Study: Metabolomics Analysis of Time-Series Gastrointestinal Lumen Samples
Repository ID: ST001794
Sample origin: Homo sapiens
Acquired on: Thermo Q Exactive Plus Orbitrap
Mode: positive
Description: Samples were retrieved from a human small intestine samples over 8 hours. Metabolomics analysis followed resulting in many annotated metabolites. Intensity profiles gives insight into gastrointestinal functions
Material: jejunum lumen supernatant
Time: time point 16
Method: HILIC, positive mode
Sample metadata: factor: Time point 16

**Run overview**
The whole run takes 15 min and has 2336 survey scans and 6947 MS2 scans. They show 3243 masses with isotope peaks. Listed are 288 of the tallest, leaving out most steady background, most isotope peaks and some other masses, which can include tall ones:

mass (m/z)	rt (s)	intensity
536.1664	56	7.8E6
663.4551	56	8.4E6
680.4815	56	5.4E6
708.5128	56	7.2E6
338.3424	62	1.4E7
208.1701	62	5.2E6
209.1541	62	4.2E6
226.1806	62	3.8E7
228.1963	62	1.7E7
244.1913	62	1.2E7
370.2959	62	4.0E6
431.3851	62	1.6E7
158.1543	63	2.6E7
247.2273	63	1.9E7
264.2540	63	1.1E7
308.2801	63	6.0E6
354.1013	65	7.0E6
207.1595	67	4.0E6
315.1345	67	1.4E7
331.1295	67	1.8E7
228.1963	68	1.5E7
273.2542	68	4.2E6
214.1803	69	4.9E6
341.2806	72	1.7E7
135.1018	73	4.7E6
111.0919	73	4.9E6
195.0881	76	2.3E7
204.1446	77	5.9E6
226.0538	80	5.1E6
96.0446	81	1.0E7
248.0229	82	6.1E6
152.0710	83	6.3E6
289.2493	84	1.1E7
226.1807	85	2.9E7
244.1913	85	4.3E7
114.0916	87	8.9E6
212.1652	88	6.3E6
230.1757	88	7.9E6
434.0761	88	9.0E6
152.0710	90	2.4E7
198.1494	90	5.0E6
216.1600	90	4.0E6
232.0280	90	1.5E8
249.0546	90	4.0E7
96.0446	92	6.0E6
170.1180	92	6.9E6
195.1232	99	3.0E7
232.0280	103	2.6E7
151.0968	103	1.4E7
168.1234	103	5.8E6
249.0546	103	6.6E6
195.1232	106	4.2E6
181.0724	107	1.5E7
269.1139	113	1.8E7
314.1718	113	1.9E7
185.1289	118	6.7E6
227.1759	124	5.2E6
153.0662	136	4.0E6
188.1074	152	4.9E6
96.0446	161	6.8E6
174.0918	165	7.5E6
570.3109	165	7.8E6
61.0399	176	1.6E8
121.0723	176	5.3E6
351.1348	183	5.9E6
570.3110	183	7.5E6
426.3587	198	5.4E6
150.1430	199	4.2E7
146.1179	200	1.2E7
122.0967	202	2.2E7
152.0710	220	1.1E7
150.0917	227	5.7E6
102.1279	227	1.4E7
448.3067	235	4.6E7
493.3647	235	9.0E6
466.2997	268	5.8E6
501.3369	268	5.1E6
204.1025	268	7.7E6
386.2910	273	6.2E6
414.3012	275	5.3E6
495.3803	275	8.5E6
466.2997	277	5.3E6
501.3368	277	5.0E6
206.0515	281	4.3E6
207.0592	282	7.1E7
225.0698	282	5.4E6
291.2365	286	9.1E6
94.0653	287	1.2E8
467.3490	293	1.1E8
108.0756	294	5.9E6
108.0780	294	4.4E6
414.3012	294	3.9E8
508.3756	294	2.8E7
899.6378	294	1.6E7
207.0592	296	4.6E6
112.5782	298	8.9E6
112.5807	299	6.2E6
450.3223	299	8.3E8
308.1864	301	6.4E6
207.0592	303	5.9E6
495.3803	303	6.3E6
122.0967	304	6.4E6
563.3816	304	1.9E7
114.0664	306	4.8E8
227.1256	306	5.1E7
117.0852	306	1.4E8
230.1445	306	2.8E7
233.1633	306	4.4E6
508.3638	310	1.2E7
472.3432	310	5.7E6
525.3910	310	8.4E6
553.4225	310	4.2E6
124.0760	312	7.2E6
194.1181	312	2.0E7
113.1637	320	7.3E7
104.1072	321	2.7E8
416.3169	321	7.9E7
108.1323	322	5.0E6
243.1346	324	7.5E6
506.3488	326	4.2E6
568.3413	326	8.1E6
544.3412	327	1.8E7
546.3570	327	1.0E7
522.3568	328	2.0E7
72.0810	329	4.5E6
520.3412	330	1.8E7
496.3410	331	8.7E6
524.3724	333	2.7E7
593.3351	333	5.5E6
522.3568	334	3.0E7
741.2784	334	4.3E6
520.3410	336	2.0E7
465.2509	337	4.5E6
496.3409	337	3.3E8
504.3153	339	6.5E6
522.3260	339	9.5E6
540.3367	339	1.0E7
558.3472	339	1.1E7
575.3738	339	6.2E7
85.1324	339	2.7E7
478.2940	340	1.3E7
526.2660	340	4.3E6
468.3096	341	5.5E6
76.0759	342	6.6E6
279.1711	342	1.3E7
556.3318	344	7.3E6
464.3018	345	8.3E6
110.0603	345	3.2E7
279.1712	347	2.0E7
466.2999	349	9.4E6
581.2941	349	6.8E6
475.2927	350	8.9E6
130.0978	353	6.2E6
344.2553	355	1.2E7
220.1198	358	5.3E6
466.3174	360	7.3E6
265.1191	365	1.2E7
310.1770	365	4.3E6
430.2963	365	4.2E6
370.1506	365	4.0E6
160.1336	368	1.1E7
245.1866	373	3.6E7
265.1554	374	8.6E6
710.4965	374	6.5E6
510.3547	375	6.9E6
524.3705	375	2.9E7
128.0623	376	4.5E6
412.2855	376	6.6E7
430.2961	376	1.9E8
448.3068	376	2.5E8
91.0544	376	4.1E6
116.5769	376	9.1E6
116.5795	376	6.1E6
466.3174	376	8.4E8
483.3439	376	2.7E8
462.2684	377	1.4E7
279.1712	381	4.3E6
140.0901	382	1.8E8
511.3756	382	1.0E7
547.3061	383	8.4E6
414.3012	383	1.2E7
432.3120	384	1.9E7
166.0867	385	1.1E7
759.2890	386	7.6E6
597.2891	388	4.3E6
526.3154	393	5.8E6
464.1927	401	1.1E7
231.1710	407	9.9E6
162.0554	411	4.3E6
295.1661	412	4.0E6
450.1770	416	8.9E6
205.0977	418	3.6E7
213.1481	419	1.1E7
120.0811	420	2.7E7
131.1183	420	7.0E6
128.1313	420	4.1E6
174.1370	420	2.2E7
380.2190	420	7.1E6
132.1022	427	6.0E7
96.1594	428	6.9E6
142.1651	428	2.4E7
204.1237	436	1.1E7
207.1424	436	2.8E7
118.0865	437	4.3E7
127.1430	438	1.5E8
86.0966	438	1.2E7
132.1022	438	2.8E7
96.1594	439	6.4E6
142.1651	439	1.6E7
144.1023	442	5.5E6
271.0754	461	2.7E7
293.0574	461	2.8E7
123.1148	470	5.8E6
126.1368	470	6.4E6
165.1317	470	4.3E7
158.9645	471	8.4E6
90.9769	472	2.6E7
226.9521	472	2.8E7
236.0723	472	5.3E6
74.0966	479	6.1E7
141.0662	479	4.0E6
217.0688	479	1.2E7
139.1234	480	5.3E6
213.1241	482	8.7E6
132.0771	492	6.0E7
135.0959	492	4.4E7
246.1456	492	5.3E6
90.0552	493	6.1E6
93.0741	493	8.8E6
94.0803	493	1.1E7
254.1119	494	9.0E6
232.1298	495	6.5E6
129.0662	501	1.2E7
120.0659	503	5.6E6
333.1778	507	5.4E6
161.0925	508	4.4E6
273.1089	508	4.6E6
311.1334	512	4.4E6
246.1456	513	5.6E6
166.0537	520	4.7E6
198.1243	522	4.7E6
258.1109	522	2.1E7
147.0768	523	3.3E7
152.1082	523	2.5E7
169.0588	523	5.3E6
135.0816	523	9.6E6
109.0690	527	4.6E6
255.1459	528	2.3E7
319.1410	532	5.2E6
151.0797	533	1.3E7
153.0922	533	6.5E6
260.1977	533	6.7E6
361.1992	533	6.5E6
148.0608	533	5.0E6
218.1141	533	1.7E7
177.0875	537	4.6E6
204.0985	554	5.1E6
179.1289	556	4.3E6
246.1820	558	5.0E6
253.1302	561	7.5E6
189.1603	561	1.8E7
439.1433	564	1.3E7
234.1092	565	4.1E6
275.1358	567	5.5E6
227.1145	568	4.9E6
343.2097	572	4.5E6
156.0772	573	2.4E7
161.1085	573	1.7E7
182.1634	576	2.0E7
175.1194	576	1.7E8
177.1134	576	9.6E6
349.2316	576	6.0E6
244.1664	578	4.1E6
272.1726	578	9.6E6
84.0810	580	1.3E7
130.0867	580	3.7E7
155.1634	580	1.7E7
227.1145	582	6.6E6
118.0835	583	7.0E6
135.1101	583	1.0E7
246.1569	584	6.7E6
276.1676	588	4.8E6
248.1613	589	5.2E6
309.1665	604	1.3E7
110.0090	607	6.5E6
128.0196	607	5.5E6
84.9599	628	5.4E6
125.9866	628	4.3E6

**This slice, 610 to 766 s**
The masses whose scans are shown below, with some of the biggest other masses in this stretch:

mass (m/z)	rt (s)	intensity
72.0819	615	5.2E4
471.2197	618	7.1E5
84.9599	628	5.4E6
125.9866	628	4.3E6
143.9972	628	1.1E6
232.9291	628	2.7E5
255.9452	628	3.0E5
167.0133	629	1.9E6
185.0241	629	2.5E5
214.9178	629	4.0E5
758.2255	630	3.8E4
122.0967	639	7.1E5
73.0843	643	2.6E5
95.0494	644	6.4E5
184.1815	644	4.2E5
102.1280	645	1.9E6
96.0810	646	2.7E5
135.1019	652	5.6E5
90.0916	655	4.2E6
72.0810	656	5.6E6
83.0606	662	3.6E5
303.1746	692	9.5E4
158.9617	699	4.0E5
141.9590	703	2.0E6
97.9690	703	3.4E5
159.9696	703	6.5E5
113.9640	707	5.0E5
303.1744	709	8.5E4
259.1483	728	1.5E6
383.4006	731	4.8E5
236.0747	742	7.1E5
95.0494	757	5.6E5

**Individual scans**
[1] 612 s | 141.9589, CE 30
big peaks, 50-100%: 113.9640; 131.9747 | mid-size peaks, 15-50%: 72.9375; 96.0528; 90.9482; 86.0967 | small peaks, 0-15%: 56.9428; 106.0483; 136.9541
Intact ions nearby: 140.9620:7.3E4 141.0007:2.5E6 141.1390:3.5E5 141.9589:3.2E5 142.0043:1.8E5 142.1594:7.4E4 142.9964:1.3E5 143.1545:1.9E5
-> Reads as inorganic or metal-containing ion. Confidence 0.80.

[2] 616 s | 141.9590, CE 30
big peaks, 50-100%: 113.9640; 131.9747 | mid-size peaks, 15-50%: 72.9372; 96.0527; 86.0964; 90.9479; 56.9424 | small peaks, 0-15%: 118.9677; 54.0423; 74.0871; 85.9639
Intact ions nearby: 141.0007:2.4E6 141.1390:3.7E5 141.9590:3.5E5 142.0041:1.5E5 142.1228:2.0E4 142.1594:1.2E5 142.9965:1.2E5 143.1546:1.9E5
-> Reads as inorganic or metal-containing ion. Confidence 0.80.

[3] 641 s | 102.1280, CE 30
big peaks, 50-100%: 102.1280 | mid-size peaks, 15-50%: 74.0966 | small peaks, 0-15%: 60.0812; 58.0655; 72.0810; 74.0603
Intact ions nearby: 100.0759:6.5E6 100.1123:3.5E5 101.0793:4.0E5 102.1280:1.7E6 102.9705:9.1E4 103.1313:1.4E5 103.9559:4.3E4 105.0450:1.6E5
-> Ion formula C6H16N+; adduct and structure open. Confidence 1.00. Likely class: Organonitrogen compounds.
Annotated peaks:
  102.1280 = C6H16N+ (precursor)
  74.0966 = C4H12N+ (loss of C2H4)
  72.0810 = C4H10N+ (loss of C2H6)
  60.0812 = C3H10N+ (loss of C3H6)
  58.0655 = C3H8N+ (loss of C3H8)

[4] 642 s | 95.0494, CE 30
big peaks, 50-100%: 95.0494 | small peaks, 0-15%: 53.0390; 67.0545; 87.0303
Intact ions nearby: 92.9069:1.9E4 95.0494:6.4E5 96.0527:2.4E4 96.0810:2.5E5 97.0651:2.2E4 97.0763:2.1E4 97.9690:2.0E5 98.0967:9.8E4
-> Ion formula C6H7O+; adduct and structure open. Confidence 0.97.
Possible structures (probability):
  2-ethynylbut-3-enal, C#CC(C=C)C=O as [M+H]+: 0.06
  5-Methylfurfuryl alcohol, Cc1ccc(CO)o1 as [M+H-H2O]+: 0.05
  2-oxabicyclo[3.2.0]hepta-1(5),3-diene, c1cc2c(o1)CC2 as [M+H]+: 0.03
  none of these: 0.86
Annotated peaks:
  95.0494 = C6H7O+ (precursor)
  67.0545 = C5H7+ (loss of CO)
  53.0390 = C4H5+ (loss of C2H2O)

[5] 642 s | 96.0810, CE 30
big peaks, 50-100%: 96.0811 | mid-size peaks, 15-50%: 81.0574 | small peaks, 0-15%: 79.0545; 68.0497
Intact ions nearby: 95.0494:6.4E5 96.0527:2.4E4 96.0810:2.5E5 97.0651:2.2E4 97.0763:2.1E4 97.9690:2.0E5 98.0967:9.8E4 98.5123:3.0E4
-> Likely formula C6H9N ([M+H]+, ion C6H10N+). Confidence 0.94.
Possible structures for C6H9N [M+H]+ (probability):
  2,5-Dimethyl-1H-pyrrole, Cc1ccc(C)[nH]1: 0.47
  2,4-dimethyl-1H-pyrrole, Cc1c[nH]c(C)c1: 0.06
  2,3-dimethyl-1H-pyrrole, Cc1cc[nH]c1C: 0.05
  3,4-dimethyl-1H-pyrrole, Cc1c[nH]cc1C: 0.03
  none of these: 0.39
Annotated peaks:
  96.0811 = C6H10N+ (precursor)
  79.0545 = C6H7+ (loss of NH3)
  68.0497 = C4H6N+ (loss of C2H4)

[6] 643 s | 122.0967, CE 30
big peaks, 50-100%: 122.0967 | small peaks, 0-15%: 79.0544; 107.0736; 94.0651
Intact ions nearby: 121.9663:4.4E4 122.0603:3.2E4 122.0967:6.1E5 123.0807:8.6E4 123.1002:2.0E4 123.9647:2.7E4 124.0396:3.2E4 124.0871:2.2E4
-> Likely formula C8H11N ([M+H]+, ion C8H12N+). Confidence 0.94.
Possible structures for C8H11N [M+H]+ (probability):
  5-Ethyl-2-methylpyridine, CCc1ccc(C)nc1: 0.37
  2,5-Xylidine, Cc1ccc(C)c(N)c1: 0.11
  2,4,6-Trimethylpyridine, Cc1cc(C)nc(C)c1: 0.05
  none of these: 0.47
Annotated peaks:
  122.0967 = C8H12N+ (precursor)
  107.0736 = C7H9N+•
  94.0651 = C6H8N+ (loss of C2H4)
  79.0544 = C6H7+ (loss of C2H5N)

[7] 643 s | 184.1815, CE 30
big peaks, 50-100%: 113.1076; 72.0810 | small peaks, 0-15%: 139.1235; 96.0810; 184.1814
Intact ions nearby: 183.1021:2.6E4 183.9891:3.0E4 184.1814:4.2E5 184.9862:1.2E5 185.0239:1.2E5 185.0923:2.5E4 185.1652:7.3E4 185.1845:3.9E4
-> Ion formula C10H22N3+; adduct and structure open. Confidence 1.00.
Annotated peaks:
  184.1814 = C10H22N3+ (precursor)
  139.1235 = C8H15N2+ (loss of C2H7N)
  113.1076 = C6H13N2+ (loss of C4H9N)
  96.0810 = C6H10N+ (loss of C4H12N2)
  72.0810 = C4H10N+

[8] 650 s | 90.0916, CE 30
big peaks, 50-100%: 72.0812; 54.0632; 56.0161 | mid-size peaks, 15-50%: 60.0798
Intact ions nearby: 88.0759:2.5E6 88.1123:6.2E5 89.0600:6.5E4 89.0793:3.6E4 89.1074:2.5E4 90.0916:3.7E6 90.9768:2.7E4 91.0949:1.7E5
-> Ion formula C4H12NO+; adduct and structure open.

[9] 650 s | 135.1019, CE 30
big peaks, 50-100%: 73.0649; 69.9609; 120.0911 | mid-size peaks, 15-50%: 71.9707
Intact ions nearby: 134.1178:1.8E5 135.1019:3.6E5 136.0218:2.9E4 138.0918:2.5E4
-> Likely formula C6H14O3 ([M+H]+, ion C6H15O3+). Much of the strong signal is not assigned to this ion.

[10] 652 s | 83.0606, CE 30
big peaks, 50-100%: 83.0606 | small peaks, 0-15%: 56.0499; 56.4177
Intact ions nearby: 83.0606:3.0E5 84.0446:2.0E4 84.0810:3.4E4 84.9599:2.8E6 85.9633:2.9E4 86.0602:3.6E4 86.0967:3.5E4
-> Likely formula C4H6N2 ([M+H]+, ion C4H7N2+). This scan alone may not settle the call. Confidence 0.86.
Possible structures for C4H6N2 [M+H]+ (probability):
  Fomepizole, Cc1cn[nH]c1: 0.31
  4-methylimidazole, Cc1cnc[nH]1: 0.05
  N-methylpyrazole, Cn1cccn1: 0.03
  5-methyl-1H-pyrazole, Cc1ccn[nH]1: 0.03
  1-Methylimidazole, Cn1ccnc1: 0.03
  none of these: 0.55
Annotated peaks:
  83.0606 = C4H7N2+ (precursor)
  56.0499 = C3H6N+ (loss of HCN)

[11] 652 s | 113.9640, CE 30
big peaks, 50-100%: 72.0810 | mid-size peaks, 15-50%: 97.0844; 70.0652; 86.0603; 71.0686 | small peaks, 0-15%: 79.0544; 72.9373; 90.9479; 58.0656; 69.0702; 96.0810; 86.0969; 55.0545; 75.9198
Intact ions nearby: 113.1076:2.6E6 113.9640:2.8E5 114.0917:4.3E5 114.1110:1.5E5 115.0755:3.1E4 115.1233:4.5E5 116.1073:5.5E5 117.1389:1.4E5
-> No formula scored well. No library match. The spectrum may be mixed.

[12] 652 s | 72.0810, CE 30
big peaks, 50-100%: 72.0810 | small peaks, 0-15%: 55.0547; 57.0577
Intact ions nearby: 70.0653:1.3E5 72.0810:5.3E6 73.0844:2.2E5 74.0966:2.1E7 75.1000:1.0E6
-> Ion formula C4H10N+; adduct and structure open. Confidence 1.00.
Annotated peaks:
  72.0810 = C4H10N+ (precursor)
  55.0547 = C4H7+ (loss of NH3)

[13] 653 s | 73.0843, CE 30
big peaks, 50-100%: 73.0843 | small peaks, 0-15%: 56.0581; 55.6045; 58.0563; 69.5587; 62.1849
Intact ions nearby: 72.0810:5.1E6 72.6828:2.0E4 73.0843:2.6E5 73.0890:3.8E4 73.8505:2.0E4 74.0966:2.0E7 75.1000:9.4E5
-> Ion formula C4H10N+; adduct and structure open. What was isolated is the M+1 isotope of that ion.

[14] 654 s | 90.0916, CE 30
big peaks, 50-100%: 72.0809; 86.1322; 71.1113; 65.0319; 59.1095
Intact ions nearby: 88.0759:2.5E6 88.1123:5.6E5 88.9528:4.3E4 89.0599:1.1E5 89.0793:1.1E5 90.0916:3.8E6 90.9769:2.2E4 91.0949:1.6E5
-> Ion formula C4H12NO+; adduct and structure open. This scan alone may not settle the call. Much of the strong signal is not assigned to this ion.

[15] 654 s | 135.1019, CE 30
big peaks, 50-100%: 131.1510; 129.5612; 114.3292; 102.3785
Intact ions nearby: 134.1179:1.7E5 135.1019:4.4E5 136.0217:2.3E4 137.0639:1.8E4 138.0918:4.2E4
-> Ion formula C6H15O3+; adduct and structure open. This scan alone may not settle the call. Much of the strong signal is not assigned to this ion.

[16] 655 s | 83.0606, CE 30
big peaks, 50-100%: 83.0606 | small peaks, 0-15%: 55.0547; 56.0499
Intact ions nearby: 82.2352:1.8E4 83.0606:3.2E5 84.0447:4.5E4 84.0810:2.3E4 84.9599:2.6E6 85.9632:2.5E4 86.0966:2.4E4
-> Likely formula C4H6N2 ([M+H]+, ion C4H7N2+).

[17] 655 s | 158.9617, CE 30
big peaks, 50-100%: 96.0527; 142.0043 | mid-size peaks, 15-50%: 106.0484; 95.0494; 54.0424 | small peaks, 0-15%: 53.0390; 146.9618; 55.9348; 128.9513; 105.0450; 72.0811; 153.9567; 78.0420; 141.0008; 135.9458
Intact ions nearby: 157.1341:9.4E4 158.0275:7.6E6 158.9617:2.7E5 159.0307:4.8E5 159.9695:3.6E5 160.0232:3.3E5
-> No formula scored well. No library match. The spectrum may be mixed.

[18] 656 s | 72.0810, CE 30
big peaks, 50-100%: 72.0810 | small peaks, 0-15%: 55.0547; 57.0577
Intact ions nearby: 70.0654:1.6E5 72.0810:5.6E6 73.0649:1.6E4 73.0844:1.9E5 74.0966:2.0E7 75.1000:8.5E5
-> Ion formula C4H10N+; adduct and structure open. Confidence 1.00.
Annotated peaks:
  72.0810 = C4H10N+ (precursor)
  55.0547 = C4H7+ (loss of NH3)

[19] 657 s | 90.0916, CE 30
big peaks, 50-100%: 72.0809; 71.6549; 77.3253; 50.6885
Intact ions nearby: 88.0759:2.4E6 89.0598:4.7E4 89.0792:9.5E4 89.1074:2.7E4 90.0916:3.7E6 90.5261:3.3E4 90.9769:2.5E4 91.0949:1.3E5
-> Ion formula C4H12NO+; adduct and structure open. This scan alone may not settle the call. Much of the strong signal is not assigned to this ion.

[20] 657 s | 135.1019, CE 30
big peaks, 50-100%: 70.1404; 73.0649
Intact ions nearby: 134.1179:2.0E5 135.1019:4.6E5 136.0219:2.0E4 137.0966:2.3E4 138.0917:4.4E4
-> Ion formula C6H15O3+; adduct and structure open. This scan alone may not settle the call.

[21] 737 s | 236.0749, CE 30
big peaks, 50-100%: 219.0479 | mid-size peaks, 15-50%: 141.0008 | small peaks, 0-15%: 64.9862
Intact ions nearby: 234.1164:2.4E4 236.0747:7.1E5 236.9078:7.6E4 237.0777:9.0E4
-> Ion formula probably C12H14NO2S+. Confidence 0.51.
Annotated peaks:
  219.0479 = C12H11O2S+ (loss of NH3)
  141.0008 = C6H5O2S+ (loss of C6H9N)

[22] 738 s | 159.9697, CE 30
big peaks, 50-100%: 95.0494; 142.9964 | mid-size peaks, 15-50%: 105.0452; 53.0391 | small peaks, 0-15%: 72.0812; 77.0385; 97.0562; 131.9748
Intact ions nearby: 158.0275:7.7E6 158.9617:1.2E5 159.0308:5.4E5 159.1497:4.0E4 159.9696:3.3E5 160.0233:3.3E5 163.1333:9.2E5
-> No formula scored well. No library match.

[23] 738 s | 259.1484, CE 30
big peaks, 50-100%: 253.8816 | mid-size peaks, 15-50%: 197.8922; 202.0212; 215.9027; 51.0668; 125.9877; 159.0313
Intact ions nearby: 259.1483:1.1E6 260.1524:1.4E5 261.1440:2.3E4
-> Reads as inorganic or metal-containing ion. This scan alone may not settle the call. Confidence 0.78.

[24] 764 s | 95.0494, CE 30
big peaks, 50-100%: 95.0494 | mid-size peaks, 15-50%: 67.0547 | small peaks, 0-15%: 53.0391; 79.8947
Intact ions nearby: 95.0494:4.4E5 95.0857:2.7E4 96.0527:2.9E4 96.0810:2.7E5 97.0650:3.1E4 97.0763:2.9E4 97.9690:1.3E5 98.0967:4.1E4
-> Ion formula C6H7O+; adduct and structure open. Confidence 0.98.
Annotated peaks:
  95.0494 = C6H7O+ (precursor)
  67.0547 = C5H7+ (loss of CO)
  53.0391 = C4H5+ (loss of C2H2O)

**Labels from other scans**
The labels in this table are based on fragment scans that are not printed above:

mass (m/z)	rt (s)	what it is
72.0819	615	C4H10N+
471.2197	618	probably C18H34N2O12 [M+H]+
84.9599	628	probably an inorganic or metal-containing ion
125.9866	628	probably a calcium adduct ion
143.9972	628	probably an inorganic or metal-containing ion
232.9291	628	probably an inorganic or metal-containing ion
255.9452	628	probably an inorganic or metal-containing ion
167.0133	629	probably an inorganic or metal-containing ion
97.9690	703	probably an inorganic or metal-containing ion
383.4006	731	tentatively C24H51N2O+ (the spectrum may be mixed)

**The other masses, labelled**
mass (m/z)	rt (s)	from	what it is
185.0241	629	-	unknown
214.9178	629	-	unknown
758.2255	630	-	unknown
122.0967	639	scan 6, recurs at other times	probably C8H11N [M+H]+ (perhaps background, or a peak's tail)
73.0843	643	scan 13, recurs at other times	perhaps an isotope peak of C4H10N+ (perhaps background, or a peak's tail)
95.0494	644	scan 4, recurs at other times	C6H7O+ (perhaps background, or a peak's tail)
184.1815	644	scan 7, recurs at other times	C10H22N3+ (perhaps background, or a peak's tail)
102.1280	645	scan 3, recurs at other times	C6H16N+ (perhaps background, or a peak's tail)
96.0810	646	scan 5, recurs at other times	probably C6H9N [M+H]+ (perhaps background, or a peak's tail)
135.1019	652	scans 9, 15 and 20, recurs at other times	probably C6H14O3 [M+H]+ (the spectrum may be mixed) (perhaps background, or a peak's tail)
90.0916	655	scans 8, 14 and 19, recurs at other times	probably C4H12NO+ (perhaps background, or a peak's tail)
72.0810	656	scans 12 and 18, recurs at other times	C4H10N+ (perhaps background, or a peak's tail)
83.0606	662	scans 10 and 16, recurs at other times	probably C4H6N2 [M+H]+ (perhaps background, or a peak's tail)
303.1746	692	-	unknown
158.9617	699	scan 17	unknown
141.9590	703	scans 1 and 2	probably an inorganic or metal-containing ion
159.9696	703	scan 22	unknown
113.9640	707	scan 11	unknown
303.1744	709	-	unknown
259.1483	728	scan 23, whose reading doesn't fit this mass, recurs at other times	unknown (perhaps background, or a peak's tail)
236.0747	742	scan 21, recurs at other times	tentatively C12H14NO2S+ (perhaps background, or a peak's tail)
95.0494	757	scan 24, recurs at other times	C6H7O+ (perhaps background, or a peak's tail)